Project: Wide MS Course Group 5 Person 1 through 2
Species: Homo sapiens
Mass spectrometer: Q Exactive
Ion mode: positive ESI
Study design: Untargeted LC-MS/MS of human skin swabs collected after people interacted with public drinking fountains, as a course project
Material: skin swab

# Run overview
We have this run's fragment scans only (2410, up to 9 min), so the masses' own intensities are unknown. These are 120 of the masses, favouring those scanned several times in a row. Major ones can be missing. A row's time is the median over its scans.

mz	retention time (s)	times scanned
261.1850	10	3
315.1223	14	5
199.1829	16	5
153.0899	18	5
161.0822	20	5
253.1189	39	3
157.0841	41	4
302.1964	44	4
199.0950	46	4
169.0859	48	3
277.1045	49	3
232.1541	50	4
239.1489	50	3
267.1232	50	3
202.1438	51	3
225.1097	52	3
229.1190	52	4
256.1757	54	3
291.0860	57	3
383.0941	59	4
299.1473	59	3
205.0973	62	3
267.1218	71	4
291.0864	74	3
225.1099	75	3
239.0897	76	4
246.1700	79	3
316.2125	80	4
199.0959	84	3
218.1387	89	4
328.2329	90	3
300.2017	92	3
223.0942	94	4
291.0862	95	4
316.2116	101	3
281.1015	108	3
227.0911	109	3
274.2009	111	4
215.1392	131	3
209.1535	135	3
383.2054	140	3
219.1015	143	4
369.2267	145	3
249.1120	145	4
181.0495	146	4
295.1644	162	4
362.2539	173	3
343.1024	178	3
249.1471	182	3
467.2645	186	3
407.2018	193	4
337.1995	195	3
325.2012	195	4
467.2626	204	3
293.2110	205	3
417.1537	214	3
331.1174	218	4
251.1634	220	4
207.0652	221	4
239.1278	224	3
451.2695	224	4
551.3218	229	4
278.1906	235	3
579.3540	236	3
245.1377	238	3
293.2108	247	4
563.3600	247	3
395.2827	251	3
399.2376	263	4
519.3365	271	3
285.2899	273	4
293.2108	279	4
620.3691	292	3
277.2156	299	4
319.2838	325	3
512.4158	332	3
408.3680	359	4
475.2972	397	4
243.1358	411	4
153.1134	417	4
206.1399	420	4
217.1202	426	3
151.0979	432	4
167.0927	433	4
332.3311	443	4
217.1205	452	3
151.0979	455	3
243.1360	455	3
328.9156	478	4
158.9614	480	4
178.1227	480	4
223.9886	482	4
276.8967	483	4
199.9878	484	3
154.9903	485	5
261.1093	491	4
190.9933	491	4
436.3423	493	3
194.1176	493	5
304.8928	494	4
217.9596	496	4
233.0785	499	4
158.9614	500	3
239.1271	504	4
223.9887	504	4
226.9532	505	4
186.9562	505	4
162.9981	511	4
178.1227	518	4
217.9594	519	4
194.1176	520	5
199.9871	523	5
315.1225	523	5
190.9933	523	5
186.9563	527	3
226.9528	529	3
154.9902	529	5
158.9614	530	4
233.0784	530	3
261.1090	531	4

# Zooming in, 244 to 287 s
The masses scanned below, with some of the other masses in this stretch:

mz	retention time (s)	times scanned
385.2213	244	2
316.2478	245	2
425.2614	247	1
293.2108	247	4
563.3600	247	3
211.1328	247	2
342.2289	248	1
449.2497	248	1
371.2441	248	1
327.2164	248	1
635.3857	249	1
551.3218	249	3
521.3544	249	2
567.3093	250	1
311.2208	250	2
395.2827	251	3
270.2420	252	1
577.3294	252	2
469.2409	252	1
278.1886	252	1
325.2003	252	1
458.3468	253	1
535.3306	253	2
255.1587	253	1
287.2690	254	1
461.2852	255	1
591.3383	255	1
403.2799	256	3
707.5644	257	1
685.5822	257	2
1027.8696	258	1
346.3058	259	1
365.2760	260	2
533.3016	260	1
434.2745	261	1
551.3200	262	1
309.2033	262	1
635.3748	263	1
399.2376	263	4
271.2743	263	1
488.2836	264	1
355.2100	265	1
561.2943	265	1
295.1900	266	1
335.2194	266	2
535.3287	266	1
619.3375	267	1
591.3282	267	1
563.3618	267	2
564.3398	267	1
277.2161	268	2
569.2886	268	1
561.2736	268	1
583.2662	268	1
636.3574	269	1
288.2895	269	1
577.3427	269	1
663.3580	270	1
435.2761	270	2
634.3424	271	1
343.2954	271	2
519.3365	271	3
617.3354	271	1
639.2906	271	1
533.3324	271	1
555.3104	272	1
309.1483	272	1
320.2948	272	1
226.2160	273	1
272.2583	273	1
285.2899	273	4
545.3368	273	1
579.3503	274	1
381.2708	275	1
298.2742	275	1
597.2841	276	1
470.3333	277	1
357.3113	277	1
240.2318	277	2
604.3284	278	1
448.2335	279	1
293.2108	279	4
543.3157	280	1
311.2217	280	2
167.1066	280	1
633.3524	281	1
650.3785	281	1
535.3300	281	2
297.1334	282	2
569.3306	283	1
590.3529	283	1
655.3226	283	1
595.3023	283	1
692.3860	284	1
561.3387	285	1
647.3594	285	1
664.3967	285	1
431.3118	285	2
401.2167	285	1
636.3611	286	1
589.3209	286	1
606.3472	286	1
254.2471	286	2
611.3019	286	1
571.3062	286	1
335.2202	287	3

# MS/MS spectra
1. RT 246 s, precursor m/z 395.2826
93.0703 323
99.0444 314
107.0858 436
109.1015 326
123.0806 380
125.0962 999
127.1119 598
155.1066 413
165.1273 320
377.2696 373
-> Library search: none. Tentative formulas, best first: C20H43O5S+, score 0.15. Fragments with one fitting formula: 165.1273 C11H17O+, 155.1066 C9H15O2+, 127.1119 C8H15O+, 109.1015 C8H13+, 107.0858 C8H11+, 99.0444 C5H7O2+, 93.0703 C7H9+.

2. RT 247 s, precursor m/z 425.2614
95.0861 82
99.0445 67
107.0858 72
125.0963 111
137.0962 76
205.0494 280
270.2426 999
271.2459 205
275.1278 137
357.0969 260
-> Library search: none. Formula: undetermined. Fragments with one fitting formula: 137.0962 C9H13O+, 107.0858 C8H11+, 99.0445 C5H7O2+, 95.0861 C7H11+.

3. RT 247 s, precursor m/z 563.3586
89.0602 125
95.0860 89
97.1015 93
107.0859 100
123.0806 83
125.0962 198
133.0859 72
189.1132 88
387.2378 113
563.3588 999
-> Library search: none. Tentative formulas, best first: C32H51O8+, score 0.82. Under C32H51O8+: assigned product ions: 387.2378 C20H35O7+, 189.1132 C9H17O4+, 107.0859 C8H11+, 97.1015 C7H13+, 95.0860 C7H11+.

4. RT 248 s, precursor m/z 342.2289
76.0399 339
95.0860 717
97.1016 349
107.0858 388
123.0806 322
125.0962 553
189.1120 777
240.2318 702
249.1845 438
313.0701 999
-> Ion formula probably C18H32NO5+. A better scan would help confirm this.
Peak formulas, by exact mass: 249.1845 C16H25O2+; 240.2318 C15H30NO+; 189.1120 C9H17O4+; 107.0858 C8H11+; 97.1016 C7H13+; 95.0860 C7H11+; 76.0399 C2H6NO2+

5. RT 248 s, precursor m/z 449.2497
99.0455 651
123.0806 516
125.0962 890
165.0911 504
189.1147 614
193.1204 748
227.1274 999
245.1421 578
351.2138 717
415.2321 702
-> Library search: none. Formula: undetermined.

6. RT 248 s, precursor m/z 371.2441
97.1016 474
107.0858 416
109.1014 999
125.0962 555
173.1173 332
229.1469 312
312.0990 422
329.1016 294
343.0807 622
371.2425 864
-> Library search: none. Formula: undetermined. Fragments with one fitting formula: 173.1173 C9H17O3+, 109.1014 C8H13+, 107.0858 C8H11+, 97.1016 C7H13+.

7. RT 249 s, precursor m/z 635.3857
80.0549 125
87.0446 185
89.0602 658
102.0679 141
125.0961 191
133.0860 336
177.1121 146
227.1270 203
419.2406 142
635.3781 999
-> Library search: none. Formula: undetermined. Fragments with one fitting formula: 133.0860 C6H13O3+, 89.0602 C4H9O2+, 87.0446 C4H7O2+. Commonly read as 133.0860 (polyethylene glycol unit), 89.0602 (polyethylene glycol unit), though other structures fit.

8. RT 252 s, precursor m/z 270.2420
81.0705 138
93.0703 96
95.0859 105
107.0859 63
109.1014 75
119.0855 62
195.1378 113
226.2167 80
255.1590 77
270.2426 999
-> Ion formula probably C16H32NO2+.
Peak formulas, by exact mass: 270.2426 C16H32NO2+ precursor; 226.2167 C14H28NO+; 119.0855 C9H11+; 109.1014 C8H13+; 107.0859 C8H11+; 95.0859 C7H11+; 93.0703 C7H9+; 81.0705 C6H9+

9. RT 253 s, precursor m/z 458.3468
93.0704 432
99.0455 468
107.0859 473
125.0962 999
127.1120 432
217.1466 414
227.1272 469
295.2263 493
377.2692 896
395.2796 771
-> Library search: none. Tentative formulas, best first: C25H48NO6+, score 0.62. Under C25H48NO6+: fragments: 395.2796 C23H39O5+, 377.2692 C23H37O4+, 295.2263 C18H31O3+, 227.1272 C12H19O4+, 127.1120 C8H15O+, 107.0859 C8H11+, 93.0704 C7H9+.

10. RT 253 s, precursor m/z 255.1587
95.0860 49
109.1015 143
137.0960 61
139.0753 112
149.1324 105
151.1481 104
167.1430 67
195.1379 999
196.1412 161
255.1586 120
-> Ion formula C14H23O4+; adduct and structure open.
Peak formulas, by exact mass: 255.1586 C14H23O4+ precursor; 195.1379 C12H19O2+; 167.1430 C11H19O+; 151.1481 C11H19+; 149.1324 C11H17+; 139.0753 C8H11O2+; 137.0960 C9H13O+; 109.1015 C8H13+; 95.0860 C7H11+

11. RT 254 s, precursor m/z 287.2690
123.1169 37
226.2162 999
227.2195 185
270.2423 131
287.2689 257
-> Likely formula C16H34N2O2 ([M+H]+, ion C16H35N2O2+).
Structure candidates for C16H34N2O2 [M+H]+, most likely first: N-[2-(2-hydroxyethylamino)ethyl]dodecanamide, CCCCCCCCCCCC(=O)NCCNCCO: 47%; N-(2-aminoethyl)-N-(2-hydroxyethyl)dodecanamide, CCCCCCCCCCCC(=O)N(CCN)CCO: 5%; other: 48%
Peak formulas, by exact mass: 287.2689 C16H35N2O2+ precursor; 270.2423 C16H32NO2+; 226.2162 C14H28NO+

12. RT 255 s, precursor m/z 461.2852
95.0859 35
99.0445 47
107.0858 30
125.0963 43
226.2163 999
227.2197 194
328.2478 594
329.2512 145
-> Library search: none. Tentative formulas, best first: C22H41N2O8+, score 0.25.

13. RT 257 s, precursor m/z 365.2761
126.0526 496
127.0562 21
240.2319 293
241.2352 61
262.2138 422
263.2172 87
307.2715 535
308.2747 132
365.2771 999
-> Lauramidopropyl betaine, CCCCCCCCCCCC(=O)NCCC[N+](C)(C)CC(=O)[O-] or a close isomer (C19H38N2O3, [M+Na]+).
Peak formulas, by exact mass: 365.2771 C19H38N2NaO3+ precursor; 307.2715 C17H36N2NaO+; 262.2138 C15H29NNaO+; 240.2319 C15H30NO+; 126.0526 C4H9NNaO2+

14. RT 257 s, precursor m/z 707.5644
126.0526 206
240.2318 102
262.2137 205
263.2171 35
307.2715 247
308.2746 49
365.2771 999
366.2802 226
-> Appears at about the same time as scan 13, and together they fit one molecule, C19H38N2O3, as [M+Na]+ there and [2M+Na]+ here. The ion is then C38H76N4NaO6+.
Peak formulas, by exact mass: 240.2318 C15H30NO+; 126.0526 C4H9NNaO2+

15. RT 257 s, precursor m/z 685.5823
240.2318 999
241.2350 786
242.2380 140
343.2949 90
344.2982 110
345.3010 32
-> Ion formula probably C38H77N4O6+. This ion alone may not settle the call.

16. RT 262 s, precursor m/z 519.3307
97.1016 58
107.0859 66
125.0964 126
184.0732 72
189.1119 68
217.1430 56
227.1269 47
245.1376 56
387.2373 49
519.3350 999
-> Precursor ion composition C30H47O7+; no structure assigned.
Peak formulas, by exact mass: 519.3350 C30H47O7+ precursor; 387.2373 C20H35O7+; 245.1376 C12H21O5+; 217.1430 C11H21O4+; 189.1119 C9H17O4+; 107.0859 C8H11+; 97.1016 C7H13+

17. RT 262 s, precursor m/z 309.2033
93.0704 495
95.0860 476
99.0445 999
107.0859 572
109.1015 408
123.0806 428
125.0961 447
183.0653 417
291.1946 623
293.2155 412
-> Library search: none. Tentative formulas, best first: C16H30NaO4+, score 0.19. Fragments with one fitting formula: 109.1015 C8H13+, 107.0859 C8H11+, 99.0445 C5H7O2+, 95.0860 C7H11+, 93.0704 C7H9+.

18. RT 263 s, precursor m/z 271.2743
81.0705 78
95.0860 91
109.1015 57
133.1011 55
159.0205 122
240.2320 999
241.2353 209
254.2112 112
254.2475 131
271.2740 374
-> Likely formula C16H34N2O ([M+H]+, ion C16H35N2O+).
Structure candidates for C16H34N2O [M+H]+, most likely first: N-[3-(methylamino)propyl]dodecanamide, CCCCCCCCCCCC(=O)NCCCNC: 25%; other: 75%
Peak formulas, by exact mass: 271.2740 C16H35N2O+ precursor; 254.2475 C16H32NO+; 240.2320 C15H30NO+; 133.1011 C10H13+; 109.1015 C8H13+; 95.0860 C7H11+; 81.0705 C6H9+

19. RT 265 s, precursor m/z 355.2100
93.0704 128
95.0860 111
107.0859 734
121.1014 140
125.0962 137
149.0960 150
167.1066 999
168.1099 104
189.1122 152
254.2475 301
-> Likely formula C19H30O6 ([M+H]+, ion C19H31O6+).
Peak formulas, by exact mass: 189.1122 C9H17O4+; 167.1066 C10H15O2+; 149.0960 C10H13O+; 121.1014 C9H13+; 107.0859 C8H11+; 95.0860 C7H11+; 93.0704 C7H9+

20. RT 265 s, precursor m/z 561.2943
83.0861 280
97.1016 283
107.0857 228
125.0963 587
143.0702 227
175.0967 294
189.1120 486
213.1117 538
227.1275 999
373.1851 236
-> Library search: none. Formula: undetermined. Fragments with one fitting formula: 143.0702 C7H11O3+, 107.0857 C8H11+, 97.1016 C7H13+, 83.0861 C6H11+.

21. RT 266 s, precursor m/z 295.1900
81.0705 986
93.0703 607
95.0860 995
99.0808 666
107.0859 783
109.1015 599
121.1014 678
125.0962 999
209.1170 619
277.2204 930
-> Ion formula C17H27O4+; adduct and structure open.
Peak formulas, by exact mass: 209.1170 C12H17O3+; 121.1014 C9H13+; 109.1015 C8H13+; 107.0859 C8H11+; 99.0808 C6H11O+; 95.0860 C7H11+; 93.0703 C7H9+; 81.0705 C6H9+

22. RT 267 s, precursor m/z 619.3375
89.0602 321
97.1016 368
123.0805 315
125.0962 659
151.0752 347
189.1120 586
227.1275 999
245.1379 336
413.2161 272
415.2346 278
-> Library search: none. Formula: undetermined. Fragments with one fitting formula: 97.1016 C7H13+, 89.0602 C4H9O2+. Commonly read as 89.0602 (polyethylene glycol unit), though other structures fit.

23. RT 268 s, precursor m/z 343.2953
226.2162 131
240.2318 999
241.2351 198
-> Ion formula C19H39N2O3+; adduct and structure open. Class: Carboxylic acids and derivatives.
Peak formulas, by exact mass: 240.2318 C15H30NO+; 226.2162 C14H28NO+

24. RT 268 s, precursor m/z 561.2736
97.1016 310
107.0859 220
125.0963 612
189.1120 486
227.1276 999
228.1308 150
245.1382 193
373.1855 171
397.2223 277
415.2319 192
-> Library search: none. Tentative formulas, best first: C27H45O10S+, score 0.48. Fragments with one fitting formula: 107.0859 C8H11+, 97.1016 C7H13+.

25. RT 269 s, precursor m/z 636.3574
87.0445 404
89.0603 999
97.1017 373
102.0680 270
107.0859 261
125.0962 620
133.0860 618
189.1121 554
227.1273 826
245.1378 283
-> Ion formula probably C30H54NO13+.
Peak formulas, by exact mass: 245.1378 C12H21O5+; 227.1273 C12H19O4+; 189.1121 C9H17O4+; 133.0860 C6H13O3+; 107.0859 C8H11+; 97.1017 C7H13+; 89.0603 C4H9O2+; 87.0445 C4H7O2+

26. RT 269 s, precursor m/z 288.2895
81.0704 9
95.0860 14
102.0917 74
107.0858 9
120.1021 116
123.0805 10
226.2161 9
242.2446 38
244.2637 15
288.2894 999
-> Ion formula C17H38NO2+; adduct and structure open.
Structure candidates, most likely first: dodecyl-bis(2-hydroxyethyl)-methylazanium, CCCCCCCCCCCC[N+](C)(CCO)CCO as [M]+: 38%; Methyl hexadecanoate, CCCCCCCCCCCCCCCC(=O)OC as [M+NH4]+: 4%; other: 58%
Peak formulas, by exact mass: 288.2894 C17H38NO2+ precursor; 244.2637 C15H34NO+; 226.2161 C14H28NO+; 120.1021 C5H14NO2+; 107.0858 C8H11+; 102.0917 C5H12NO+; 95.0860 C7H11+; 81.0704 C6H9+

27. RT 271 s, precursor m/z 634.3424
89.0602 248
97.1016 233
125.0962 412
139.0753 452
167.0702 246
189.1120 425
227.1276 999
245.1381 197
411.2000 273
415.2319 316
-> Ion formula probably C30H52NO13+.
Peak formulas, by exact mass: 415.2319 C21H35O8+; 411.2000 C21H31O8+; 245.1381 C12H21O5+; 227.1276 C12H19O4+; 189.1120 C9H17O4+; 167.0702 C9H11O3+; 139.0753 C8H11O2+; 97.1016 C7H13+; 89.0602 C4H9O2+

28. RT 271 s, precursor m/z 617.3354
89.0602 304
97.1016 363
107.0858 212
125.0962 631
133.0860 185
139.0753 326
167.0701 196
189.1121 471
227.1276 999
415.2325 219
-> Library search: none. Tentative formulas, best first: C31H53O10S+, score 0.13. Fragments with one fitting formula: 133.0860 C6H13O3+, 107.0858 C8H11+, 97.1016 C7H13+, 89.0602 C4H9O2+. Commonly read as 133.0860 (polyethylene glycol unit), 89.0602 (polyethylene glycol unit), though other structures fit.

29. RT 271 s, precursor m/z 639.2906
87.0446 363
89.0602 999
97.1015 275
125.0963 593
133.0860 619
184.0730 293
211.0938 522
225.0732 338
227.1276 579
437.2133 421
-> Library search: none. Formula: undetermined. Fragments with one fitting formula: 133.0860 C6H13O3+, 97.1015 C7H13+, 89.0602 C4H9O2+, 87.0446 C4H7O2+. Commonly read as 133.0860 (polyethylene glycol unit), 89.0602 (polyethylene glycol unit), though other structures fit.

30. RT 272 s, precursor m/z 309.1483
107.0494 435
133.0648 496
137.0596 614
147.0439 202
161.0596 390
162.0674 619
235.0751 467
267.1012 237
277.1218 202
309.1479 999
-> Ion formula C20H21O3+; adduct and structure open.
Peak formulas, by exact mass: 309.1479 C20H21O3+ precursor; 277.1218 C19H17O2+; 267.1012 C17H15O3+; 235.0751 C16H11O2+; 162.0674 C10H10O2+•; 161.0596 C10H9O2+; 147.0439 C9H7O2+; 137.0596 C8H9O2+; 133.0648 C9H9O+; 107.0494 C7H7O+

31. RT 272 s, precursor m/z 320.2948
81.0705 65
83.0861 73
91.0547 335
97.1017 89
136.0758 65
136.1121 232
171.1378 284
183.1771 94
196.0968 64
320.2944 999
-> Ion formula C21H38NO+; adduct and structure open.
Structure candidates for C21H38NO [M]+, most likely first: benzyl-(2-hydroxydodecyl)-dimethylazanium, CCCCCCCCCCC(O)C[N+](C)(C)Cc1ccccc1: 13%; CCCCCCCCCCCC(O)[N+](C)(C)Cc1ccccc1 (in silico): 3%; other: 84%
Peak formulas, by exact mass: 320.2944 C21H38NO+ precursor; 136.1121 C9H14N+; 136.0758 C8H10NO+; 97.1017 C7H13+; 91.0547 C7H7+; 83.0861 C6H11+; 81.0705 C6H9+

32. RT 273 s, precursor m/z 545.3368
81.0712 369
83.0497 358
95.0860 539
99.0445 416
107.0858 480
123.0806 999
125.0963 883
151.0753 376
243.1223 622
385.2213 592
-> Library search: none. Formula: undetermined. Fragments with one fitting formula: 107.0858 C8H11+, 99.0445 C5H7O2+, 95.0860 C7H11+, 83.0497 C5H7O+.

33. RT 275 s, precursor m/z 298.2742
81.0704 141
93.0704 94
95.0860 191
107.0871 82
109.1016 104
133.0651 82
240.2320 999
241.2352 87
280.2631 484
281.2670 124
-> Ion formula C18H36NO2+; adduct and structure open.
Peak formulas, by exact mass: 280.2631 C18H34NO+; 240.2320 C15H30NO+; 109.1016 C8H13+; 95.0860 C7H11+; 93.0704 C7H9+; 81.0704 C6H9+

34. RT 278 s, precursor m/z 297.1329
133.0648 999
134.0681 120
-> Ion formula C15H21O6+; adduct and structure open.
Peak formulas, by exact mass: 133.0648 C9H9O+

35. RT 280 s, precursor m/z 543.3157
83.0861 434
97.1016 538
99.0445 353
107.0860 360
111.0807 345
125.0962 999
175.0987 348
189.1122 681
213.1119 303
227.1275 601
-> Ion formula probably C28H47O10+.
Peak formulas, by exact mass: 227.1275 C12H19O4+; 213.1119 C11H17O4+; 189.1122 C9H17O4+; 111.0807 C7H11O+; 107.0860 C8H11+; 99.0445 C5H7O2+; 97.1016 C7H13+; 83.0861 C6H11+

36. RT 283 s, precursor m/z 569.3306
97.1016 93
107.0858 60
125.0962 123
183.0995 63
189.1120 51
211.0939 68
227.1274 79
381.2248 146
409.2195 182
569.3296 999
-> Ion formula probably C28H50NaO10+.
Peak formulas, by exact mass: 569.3296 C28H50NaO10+ precursor; 409.2195 C20H34NaO7+; 381.2248 C19H34NaO6+; 227.1274 C12H19O4+; 211.0939 C9H16NaO4+; 189.1120 C9H17O4+; 183.0995 C8H16NaO3+; 107.0858 C8H11+; 97.1016 C7H13+

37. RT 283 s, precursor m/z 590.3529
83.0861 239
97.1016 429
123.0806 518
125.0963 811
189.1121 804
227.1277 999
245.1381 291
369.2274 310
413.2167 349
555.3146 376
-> Ion formula probably C29H52NO11+.
Peak formulas, by exact mass: 555.3146 C29H47O10+; 413.2167 C21H33O8+; 369.2274 C20H33O6+; 245.1381 C12H21O5+; 227.1277 C12H19O4+; 189.1121 C9H17O4+; 97.1016 C7H13+; 83.0861 C6H11+

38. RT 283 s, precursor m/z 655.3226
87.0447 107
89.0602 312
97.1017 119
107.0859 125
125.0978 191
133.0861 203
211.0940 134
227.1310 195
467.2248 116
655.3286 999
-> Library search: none. Formula: undetermined. Fragments with one fitting formula: 133.0861 C6H13O3+, 107.0859 C8H11+, 97.1017 C7H13+, 89.0602 C4H9O2+, 87.0447 C4H7O2+. Commonly read as 133.0861 (polyethylene glycol unit), 89.0602 (polyethylene glycol unit), though other structures fit.

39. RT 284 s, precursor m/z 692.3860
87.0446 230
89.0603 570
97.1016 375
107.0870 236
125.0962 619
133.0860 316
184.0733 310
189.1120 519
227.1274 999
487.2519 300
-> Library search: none. Formula: undetermined. Fragments with one fitting formula: 133.0860 C6H13O3+, 97.1016 C7H13+, 89.0603 C4H9O2+, 87.0446 C4H7O2+. Commonly read as 133.0860 (polyethylene glycol unit), 89.0603 (polyethylene glycol unit), though other structures fit.

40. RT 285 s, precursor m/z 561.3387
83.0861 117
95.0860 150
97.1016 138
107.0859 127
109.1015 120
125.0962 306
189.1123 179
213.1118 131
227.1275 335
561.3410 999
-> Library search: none. Tentative formulas, best first: C27H49N2O10+, score 0.39. Fragments with one fitting formula: 109.1015 C8H13+, 107.0859 C8H11+, 97.1016 C7H13+, 95.0860 C7H11+, 83.0861 C6H11+.

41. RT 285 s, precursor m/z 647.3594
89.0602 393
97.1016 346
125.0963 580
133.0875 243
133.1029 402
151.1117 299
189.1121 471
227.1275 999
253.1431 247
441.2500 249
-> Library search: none. Formula: undetermined. Fragments with one fitting formula: 151.1117 C10H15O+, 97.1016 C7H13+, 89.0602 C4H9O2+. Commonly read as 89.0602 (polyethylene glycol unit), though other structures fit.

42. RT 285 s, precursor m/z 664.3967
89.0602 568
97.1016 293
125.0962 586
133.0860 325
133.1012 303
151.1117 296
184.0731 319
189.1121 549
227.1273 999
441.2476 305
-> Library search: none. Formula: undetermined. Fragments with one fitting formula: 151.1117 C10H15O+, 133.1012 C10H13+, 133.0860 C6H13O3+, 97.1016 C7H13+, 89.0602 C4H9O2+. Commonly read as 133.0860 (polyethylene glycol unit), 89.0602 (polyethylene glycol unit), though other structures fit.

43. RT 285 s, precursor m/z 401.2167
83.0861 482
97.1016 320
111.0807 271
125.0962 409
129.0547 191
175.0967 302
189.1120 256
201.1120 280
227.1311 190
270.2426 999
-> Ion formula probably C20H33O8+. A better scan would help confirm this.
Peak formulas, by exact mass: 201.1120 C10H17O4+; 189.1120 C9H17O4+; 175.0967 C8H15O4+; 129.0547 C6H9O3+; 111.0807 C7H11O+; 97.1016 C7H13+; 83.0861 C6H11+

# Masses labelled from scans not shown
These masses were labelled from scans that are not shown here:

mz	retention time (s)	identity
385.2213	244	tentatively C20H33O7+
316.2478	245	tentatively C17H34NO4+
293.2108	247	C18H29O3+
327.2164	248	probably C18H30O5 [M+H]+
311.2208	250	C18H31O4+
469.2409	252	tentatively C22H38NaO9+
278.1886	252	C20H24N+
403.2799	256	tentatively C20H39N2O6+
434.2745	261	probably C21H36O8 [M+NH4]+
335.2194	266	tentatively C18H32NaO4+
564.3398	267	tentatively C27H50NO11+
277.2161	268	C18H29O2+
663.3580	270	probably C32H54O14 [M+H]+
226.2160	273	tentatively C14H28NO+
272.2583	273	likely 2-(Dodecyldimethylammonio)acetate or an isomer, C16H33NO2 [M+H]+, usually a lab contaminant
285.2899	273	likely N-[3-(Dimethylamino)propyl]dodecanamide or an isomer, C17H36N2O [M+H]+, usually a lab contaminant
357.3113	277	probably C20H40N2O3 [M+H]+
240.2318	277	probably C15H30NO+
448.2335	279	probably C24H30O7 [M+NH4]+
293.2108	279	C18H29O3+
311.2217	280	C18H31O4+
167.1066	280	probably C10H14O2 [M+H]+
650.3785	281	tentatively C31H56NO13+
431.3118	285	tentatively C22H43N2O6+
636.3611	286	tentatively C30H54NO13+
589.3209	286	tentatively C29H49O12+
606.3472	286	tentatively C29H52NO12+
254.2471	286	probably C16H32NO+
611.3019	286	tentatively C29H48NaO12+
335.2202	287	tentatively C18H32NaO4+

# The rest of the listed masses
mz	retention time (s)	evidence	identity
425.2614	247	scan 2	unknown
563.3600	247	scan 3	unknown
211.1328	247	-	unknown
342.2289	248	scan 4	tentatively C18H32NO5+
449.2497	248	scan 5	unknown
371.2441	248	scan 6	unknown
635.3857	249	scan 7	unknown
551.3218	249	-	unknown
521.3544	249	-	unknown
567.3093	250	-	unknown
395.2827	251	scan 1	unknown
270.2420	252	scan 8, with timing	probably [M+H-NH3]+ of the molecule that gives 287.2690 (C16H34N2O2)
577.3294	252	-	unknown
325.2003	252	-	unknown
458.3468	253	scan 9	unknown
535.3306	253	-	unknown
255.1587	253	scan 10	C14H23O4+
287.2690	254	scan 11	probably C16H34N2O2 [M+H]+
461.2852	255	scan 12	unknown
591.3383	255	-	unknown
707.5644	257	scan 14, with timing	probably [2M+Na]+ of the molecule that gives 365.2760 (Lauramidopropyl betaine or an isomer), usually a lab contaminant
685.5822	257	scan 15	tentatively C38H77N4O6+
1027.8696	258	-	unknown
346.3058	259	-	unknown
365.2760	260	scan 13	Lauramidopropyl betaine or an isomer, C19H38N2O3 [M+Na]+, usually a lab contaminant
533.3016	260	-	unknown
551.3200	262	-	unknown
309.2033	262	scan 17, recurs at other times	unknown (perhaps background, or a peak's tail)
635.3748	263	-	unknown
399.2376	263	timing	probably [M+H-H2O]+ of the molecule that gives 434.2745 (C21H36O8)
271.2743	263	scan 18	probably C16H34N2O [M+H]+
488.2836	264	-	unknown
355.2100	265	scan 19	probably C19H30O6 [M+H]+
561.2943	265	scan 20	unknown
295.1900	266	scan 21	C17H27O4+
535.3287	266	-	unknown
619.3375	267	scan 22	unknown
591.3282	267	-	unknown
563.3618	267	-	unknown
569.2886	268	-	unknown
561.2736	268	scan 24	unknown
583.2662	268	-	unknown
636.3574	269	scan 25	tentatively C30H54NO13+
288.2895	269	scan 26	C17H38NO2+
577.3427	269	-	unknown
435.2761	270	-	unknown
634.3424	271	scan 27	tentatively C30H52NO13+
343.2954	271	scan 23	C19H39N2O3+
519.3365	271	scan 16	C30H47O7+
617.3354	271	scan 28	unknown
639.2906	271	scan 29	unknown
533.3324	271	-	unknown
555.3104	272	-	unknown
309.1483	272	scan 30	C20H21O3+
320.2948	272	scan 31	C21H38NO+
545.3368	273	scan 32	unknown
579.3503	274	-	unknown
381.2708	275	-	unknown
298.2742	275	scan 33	C18H36NO2+
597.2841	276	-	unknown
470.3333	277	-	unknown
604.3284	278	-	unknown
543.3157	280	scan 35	tentatively C28H47O10+
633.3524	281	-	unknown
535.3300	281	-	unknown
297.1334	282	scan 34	C15H21O6+
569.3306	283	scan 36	tentatively C28H50NaO10+
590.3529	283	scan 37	tentatively C29H52NO11+
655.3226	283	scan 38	unknown
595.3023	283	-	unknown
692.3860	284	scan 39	unknown
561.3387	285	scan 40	unknown
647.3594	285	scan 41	unknown
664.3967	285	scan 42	unknown
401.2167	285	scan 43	tentatively C20H33O8+
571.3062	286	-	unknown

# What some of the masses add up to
- At 254 s, 2 masses probably come from one molecule, C16H34N2O2: 287.2690 [M+H]+ and 270.2420 [M+H-NH3]+.
- At 260 s, 2 masses probably come from one molecule, Lauramidopropyl betaine or an isomer (C19H38N2O3), usually a lab contaminant: 365.2760 [M+Na]+ and 707.5644 [2M+Na]+.
- At 261 s, 2 masses probably come from one molecule, C21H36O8: 434.2745 [M+NH4]+ and 399.2376 [M+H-H2O]+.